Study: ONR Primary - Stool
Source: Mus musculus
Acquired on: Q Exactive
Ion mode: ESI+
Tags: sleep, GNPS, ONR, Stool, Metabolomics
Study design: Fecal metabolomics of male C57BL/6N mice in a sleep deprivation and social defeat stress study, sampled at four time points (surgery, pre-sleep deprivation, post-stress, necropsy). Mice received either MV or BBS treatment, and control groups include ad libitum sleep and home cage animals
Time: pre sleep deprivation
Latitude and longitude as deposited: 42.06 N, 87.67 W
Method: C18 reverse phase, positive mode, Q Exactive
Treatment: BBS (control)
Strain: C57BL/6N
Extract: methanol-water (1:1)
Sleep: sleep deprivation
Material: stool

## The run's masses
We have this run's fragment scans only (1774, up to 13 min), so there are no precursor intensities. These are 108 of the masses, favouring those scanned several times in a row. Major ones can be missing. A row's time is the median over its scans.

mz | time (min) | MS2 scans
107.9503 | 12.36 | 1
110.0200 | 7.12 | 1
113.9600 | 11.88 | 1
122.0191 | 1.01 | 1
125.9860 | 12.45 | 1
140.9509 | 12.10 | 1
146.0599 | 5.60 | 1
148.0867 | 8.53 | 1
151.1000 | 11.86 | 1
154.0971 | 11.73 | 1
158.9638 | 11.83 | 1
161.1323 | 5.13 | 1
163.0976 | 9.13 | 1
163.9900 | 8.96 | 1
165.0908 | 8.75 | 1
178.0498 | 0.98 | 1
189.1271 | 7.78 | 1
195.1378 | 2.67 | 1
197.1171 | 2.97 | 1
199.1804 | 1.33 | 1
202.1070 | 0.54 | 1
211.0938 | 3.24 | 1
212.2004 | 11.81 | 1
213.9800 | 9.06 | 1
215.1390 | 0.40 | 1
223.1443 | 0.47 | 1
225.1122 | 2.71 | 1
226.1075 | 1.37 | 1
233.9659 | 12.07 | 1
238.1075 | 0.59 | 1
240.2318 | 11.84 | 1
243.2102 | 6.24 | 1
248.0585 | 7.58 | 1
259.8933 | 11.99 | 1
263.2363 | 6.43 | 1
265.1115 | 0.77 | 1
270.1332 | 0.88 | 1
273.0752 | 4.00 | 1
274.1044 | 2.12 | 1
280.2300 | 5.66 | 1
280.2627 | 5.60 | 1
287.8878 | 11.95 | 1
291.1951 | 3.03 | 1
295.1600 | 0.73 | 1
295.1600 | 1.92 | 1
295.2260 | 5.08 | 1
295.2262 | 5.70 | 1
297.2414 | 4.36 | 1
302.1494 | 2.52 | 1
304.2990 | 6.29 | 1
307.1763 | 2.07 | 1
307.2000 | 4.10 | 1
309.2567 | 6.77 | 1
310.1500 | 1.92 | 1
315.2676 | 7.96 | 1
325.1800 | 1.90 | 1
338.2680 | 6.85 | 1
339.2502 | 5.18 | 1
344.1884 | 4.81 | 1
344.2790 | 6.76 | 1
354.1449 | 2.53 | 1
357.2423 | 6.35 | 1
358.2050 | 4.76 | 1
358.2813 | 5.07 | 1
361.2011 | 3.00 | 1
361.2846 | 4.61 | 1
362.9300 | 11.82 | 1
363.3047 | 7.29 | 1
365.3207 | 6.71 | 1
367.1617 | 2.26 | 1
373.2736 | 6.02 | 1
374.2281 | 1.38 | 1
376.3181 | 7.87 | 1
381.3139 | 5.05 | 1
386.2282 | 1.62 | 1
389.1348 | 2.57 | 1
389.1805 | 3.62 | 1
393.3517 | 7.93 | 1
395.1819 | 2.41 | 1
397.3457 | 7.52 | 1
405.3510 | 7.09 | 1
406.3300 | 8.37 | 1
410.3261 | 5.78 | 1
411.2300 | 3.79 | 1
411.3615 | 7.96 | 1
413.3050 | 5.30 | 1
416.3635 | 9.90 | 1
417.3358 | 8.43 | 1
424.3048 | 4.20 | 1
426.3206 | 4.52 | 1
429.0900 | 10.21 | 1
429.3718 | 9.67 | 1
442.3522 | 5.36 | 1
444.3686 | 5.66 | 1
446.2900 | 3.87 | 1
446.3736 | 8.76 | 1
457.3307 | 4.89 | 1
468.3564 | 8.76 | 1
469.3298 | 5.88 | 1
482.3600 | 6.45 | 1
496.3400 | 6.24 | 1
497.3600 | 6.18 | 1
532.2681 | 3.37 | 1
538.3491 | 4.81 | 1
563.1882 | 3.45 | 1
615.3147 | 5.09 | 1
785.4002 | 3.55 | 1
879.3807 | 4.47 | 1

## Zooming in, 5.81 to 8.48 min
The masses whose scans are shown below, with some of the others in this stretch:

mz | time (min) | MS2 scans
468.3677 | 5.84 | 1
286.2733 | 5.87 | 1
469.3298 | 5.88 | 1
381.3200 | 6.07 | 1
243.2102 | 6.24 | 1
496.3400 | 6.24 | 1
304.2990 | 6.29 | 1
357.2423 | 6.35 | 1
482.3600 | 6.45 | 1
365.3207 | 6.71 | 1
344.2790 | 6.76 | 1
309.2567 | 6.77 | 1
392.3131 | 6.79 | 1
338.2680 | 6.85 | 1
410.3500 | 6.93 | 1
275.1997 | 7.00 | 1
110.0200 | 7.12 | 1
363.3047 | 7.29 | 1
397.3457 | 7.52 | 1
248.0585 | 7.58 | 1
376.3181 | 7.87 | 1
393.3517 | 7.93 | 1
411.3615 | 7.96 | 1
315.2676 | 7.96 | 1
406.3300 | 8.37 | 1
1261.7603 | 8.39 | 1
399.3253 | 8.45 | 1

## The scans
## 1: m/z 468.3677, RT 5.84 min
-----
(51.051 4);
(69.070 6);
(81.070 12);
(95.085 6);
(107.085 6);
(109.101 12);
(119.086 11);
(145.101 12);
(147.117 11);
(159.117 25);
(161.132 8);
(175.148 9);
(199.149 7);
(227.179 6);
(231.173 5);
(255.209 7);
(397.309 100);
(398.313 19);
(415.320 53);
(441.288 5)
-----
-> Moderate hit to trihydroxycholestanoic acid, C(CCC(C)C(=O)O)C(C)C1CCC2C3C(O)CC4CC(O)CCC4(C)C3CC(O)C12C; C27H46O5 as [M+NH4]+. The formula is firmer than the structure.
Assigned peaks:
  81.070 = C6H9+
  95.085 = C7H11+
  107.085 = C8H11+
  109.101 = C8H13+
  119.086 = C9H11+
  145.101 = C11H13+
  147.117 = C11H15+
  159.117 = C12H15+
  161.132 = C12H17+
  199.149 = C15H19+
  227.179 = C17H23+
  397.309 = C27H41O2+
  415.320 = C27H43O3+ (loss of 2 H2O + NH3)

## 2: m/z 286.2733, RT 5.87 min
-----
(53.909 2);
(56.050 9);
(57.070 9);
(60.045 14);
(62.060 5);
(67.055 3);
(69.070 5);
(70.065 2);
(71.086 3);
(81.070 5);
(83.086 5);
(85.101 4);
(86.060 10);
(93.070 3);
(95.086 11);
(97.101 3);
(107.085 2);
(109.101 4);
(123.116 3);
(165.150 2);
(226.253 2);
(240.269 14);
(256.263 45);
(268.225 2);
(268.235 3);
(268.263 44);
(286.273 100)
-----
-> The ion is C17H36NO2+. Estimated probability 1.00. Class: Organooxygen compounds.
Assigned peaks:
  56.050 = C3H6N+
  57.070 = C4H9+
  60.045 = C2H6NO+
  62.060 = C2H8NO+
  67.055 = C5H7+
  69.070 = C5H9+
  70.065 = C4H8N+
  71.086 = C5H11+
  81.070 = C6H9+
  83.086 = C6H11+
  85.101 = C6H13+
  86.060 = C4H8NO+
  93.070 = C7H9+
  95.086 = C7H11+
  97.101 = C7H13+
  107.085 = C8H11+
  109.101 = C8H13+
  123.116 = C9H15+
  226.253 = C15H32N+ (loss of C2H4O2)
  240.269 = C16H34N+ (loss of CH2O2)
  256.263 = C16H34NO+ (loss of CH2O)
  268.263 = C17H34NO+ (loss of H2O)
  286.273 = C17H36NO2+ precursor

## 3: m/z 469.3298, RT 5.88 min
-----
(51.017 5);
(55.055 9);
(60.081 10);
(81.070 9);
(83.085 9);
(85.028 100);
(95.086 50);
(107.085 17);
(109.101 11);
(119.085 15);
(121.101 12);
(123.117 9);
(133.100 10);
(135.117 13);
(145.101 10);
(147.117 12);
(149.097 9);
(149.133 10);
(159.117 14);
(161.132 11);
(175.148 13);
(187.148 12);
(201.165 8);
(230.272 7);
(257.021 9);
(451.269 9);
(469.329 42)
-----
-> The ion is C30H45O4+. Estimated probability 0.98.
Assigned peaks:
  55.055 = C4H7+
  81.070 = C6H9+
  83.085 = C6H11+
  85.028 = C4H5O2+
  95.086 = C7H11+
  107.085 = C8H11+
  109.101 = C8H13+
  119.085 = C9H11+
  121.101 = C9H13+
  123.117 = C9H15+
  133.100 = C10H13+
  135.117 = C10H15+
  145.101 = C11H13+
  147.117 = C11H15+
  149.133 = C11H17+
  159.117 = C12H15+
  161.132 = C12H17+
  175.148 = C13H19+
  187.148 = C14H19+
  201.165 = C15H21+
  469.329 = C30H45O4+ precursor
Chance of each structure for C30H44O4 [M+H]+:
  3,23-Dioxocycloart-24-en-26-oic acid, CC(=CC(=O)CC(C)C1CCC2(C)C3CCC4C(C)(C)C(=O)CCC45CC35CCC12C)C(=O)O: 0.06
  Firmanoic acid, CC(=CC(=O)CC(C)C1CCC2(C)C3=CCC4C(C)(C)C(=O)CCC4(C)C3CCC12C)C(=O)O: 0.05
  Schisanlactone E, C=C(C)C1CCC2C3(C)CCC(C(C)C4CC=C(C)C(=O)O4)C3(C)CCC23CC13CCC(=O)O: 0.04
  other: 0.85

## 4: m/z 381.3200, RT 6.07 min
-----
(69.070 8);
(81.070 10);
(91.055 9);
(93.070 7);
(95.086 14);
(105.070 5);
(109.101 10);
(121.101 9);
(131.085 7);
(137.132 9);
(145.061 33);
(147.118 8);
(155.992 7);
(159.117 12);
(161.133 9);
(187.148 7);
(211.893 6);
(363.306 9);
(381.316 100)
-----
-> Fragments with one fitting formula: 161.133 C12H17+, 159.117 C12H15+, 145.061 C5H9N2O3+, 137.132 C10H17+, 131.085 C10H11+, 121.101 C9H13+, 109.101 C8H13+, 105.070 C8H9+, 95.086 C7H11+, 93.070 C7H9+, 91.055 C7H7+, 81.070 C6H9+, 69.070 C5H9+. No formula scored well. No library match.

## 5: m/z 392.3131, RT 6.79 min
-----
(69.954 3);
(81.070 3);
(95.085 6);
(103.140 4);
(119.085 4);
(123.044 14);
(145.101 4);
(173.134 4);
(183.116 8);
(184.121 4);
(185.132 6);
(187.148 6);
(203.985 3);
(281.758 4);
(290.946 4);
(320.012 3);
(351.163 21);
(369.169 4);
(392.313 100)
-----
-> Tentative composition C22H43NNaO3+. This scan alone may not settle the call.

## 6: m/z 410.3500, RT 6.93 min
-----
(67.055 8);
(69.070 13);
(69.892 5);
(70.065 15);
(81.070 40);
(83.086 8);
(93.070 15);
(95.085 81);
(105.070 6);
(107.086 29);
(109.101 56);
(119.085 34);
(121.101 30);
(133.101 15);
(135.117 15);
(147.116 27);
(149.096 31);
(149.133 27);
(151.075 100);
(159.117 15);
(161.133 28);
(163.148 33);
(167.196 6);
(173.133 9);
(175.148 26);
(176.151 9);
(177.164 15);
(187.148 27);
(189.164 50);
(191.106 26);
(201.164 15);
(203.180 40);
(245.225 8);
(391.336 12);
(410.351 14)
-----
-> Fragments with one fitting formula: 163.148 C12H19+, 161.133 C12H17+, 159.117 C12H15+, 149.133 C11H17+, 149.096 C10H13O+, 147.116 C11H15+, 135.117 C10H15+, 133.101 C10H13+, 121.101 C9H13+, 119.085 C9H11+, 109.101 C8H13+, 107.086 C8H11+, 105.070 C8H9+, 95.085 C7H11+, 93.070 C7H9+, 83.086 C6H11+, 81.070 C6H9+, 70.065 C4H8N+, 69.070 C5H9+, 67.055 C5H7+. No formula scored well. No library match.

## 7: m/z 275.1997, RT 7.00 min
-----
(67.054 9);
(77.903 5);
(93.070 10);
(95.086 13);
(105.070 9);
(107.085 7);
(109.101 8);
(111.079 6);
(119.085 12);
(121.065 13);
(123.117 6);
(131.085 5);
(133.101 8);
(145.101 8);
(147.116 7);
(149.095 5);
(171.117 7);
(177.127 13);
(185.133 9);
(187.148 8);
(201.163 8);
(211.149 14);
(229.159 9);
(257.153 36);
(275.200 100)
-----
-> The ion is C18H27O2+. Estimated probability 0.96.
Assigned peaks:
  67.054 = C5H7+
  93.070 = C7H9+
  95.086 = C7H11+
  105.070 = C8H9+
  107.085 = C8H11+
  109.101 = C8H13+
  111.079 = C7H11O+
  119.085 = C9H11+
  121.065 = C8H9O+
  123.117 = C9H15+
  131.085 = C10H11+
  133.101 = C10H13+
  145.101 = C11H13+
  147.116 = C11H15+
  149.095 = C10H13O+
  171.117 = C13H15+
  177.127 = C12H17O+ (loss of C6H10O)
  185.133 = C14H17+ (loss of C4H10O2)
  187.148 = C14H19+ (loss of C4H8O2)
  201.163 = C15H21+ (loss of C3H6O2)
  211.149 = C16H19+
  229.159 = C16H21O+ (loss of C2H6O)
  275.200 = C18H27O2+ precursor

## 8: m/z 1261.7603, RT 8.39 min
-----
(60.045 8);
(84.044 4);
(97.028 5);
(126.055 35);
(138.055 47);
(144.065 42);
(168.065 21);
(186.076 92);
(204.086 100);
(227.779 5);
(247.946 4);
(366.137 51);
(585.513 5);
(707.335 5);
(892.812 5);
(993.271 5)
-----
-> Fragments with one fitting formula: 168.065 C8H10NO3+, 144.065 C6H10NO3+, 138.055 C7H8NO2+, 126.055 C6H8NO2+, 97.028 C5H5O2+, 60.045 C2H6NO+. No formula scored well. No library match.

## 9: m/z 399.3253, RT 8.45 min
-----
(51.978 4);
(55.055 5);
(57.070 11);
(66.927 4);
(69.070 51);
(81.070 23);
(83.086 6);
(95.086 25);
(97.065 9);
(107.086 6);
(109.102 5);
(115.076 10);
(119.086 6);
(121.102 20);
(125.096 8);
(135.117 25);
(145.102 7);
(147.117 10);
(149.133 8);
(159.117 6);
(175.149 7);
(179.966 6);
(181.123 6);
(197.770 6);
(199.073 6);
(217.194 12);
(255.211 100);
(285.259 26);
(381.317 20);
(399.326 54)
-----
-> Likely formula C27H42O2 ([M+H]+, ion C27H43O2+). Estimated probability 0.81.
Assigned peaks:
  55.055 = C4H7+
  57.070 = C4H9+
  69.070 = C5H9+
  81.070 = C6H9+
  83.086 = C6H11+
  95.086 = C7H11+
  97.065 = C6H9O+
  107.086 = C8H11+
  109.102 = C8H13+
  115.076 = C6H11O2+
  119.086 = C9H11+
  121.102 = C9H13+
  125.096 = C8H13O+
  135.117 = C10H15+
  147.117 = C11H15+
  149.133 = C11H17+
  159.117 = C12H15+
  181.123 = C11H17O2+
  217.194 = C16H25+
  255.211 = C19H27+
  399.326 = C27H43O2+ precursor

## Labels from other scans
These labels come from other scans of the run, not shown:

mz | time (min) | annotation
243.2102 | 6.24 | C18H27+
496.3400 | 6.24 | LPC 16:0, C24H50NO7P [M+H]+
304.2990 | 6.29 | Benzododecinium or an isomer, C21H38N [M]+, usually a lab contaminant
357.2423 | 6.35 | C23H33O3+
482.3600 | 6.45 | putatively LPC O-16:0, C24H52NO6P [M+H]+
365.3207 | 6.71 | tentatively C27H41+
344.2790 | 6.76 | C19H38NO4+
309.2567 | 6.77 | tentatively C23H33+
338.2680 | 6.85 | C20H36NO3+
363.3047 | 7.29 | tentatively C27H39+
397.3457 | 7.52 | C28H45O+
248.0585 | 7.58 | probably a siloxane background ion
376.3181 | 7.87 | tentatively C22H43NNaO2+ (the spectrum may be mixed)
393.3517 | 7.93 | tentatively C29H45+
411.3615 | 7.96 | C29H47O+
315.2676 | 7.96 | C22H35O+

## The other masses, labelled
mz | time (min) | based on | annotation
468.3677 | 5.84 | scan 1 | tentatively trihydroxycholestanoic acid or an isomer, C27H46O5 [M+NH4]+
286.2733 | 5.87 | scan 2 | C17H36NO2+
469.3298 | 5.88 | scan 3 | C30H45O4+
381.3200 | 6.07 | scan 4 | unknown
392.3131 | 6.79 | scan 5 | tentatively C22H43NNaO3+
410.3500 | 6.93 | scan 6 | unknown
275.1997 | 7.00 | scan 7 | C18H27O2+
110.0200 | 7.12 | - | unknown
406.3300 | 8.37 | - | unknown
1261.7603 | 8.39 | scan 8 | unknown
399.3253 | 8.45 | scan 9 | probably C27H42O2 [M+H]+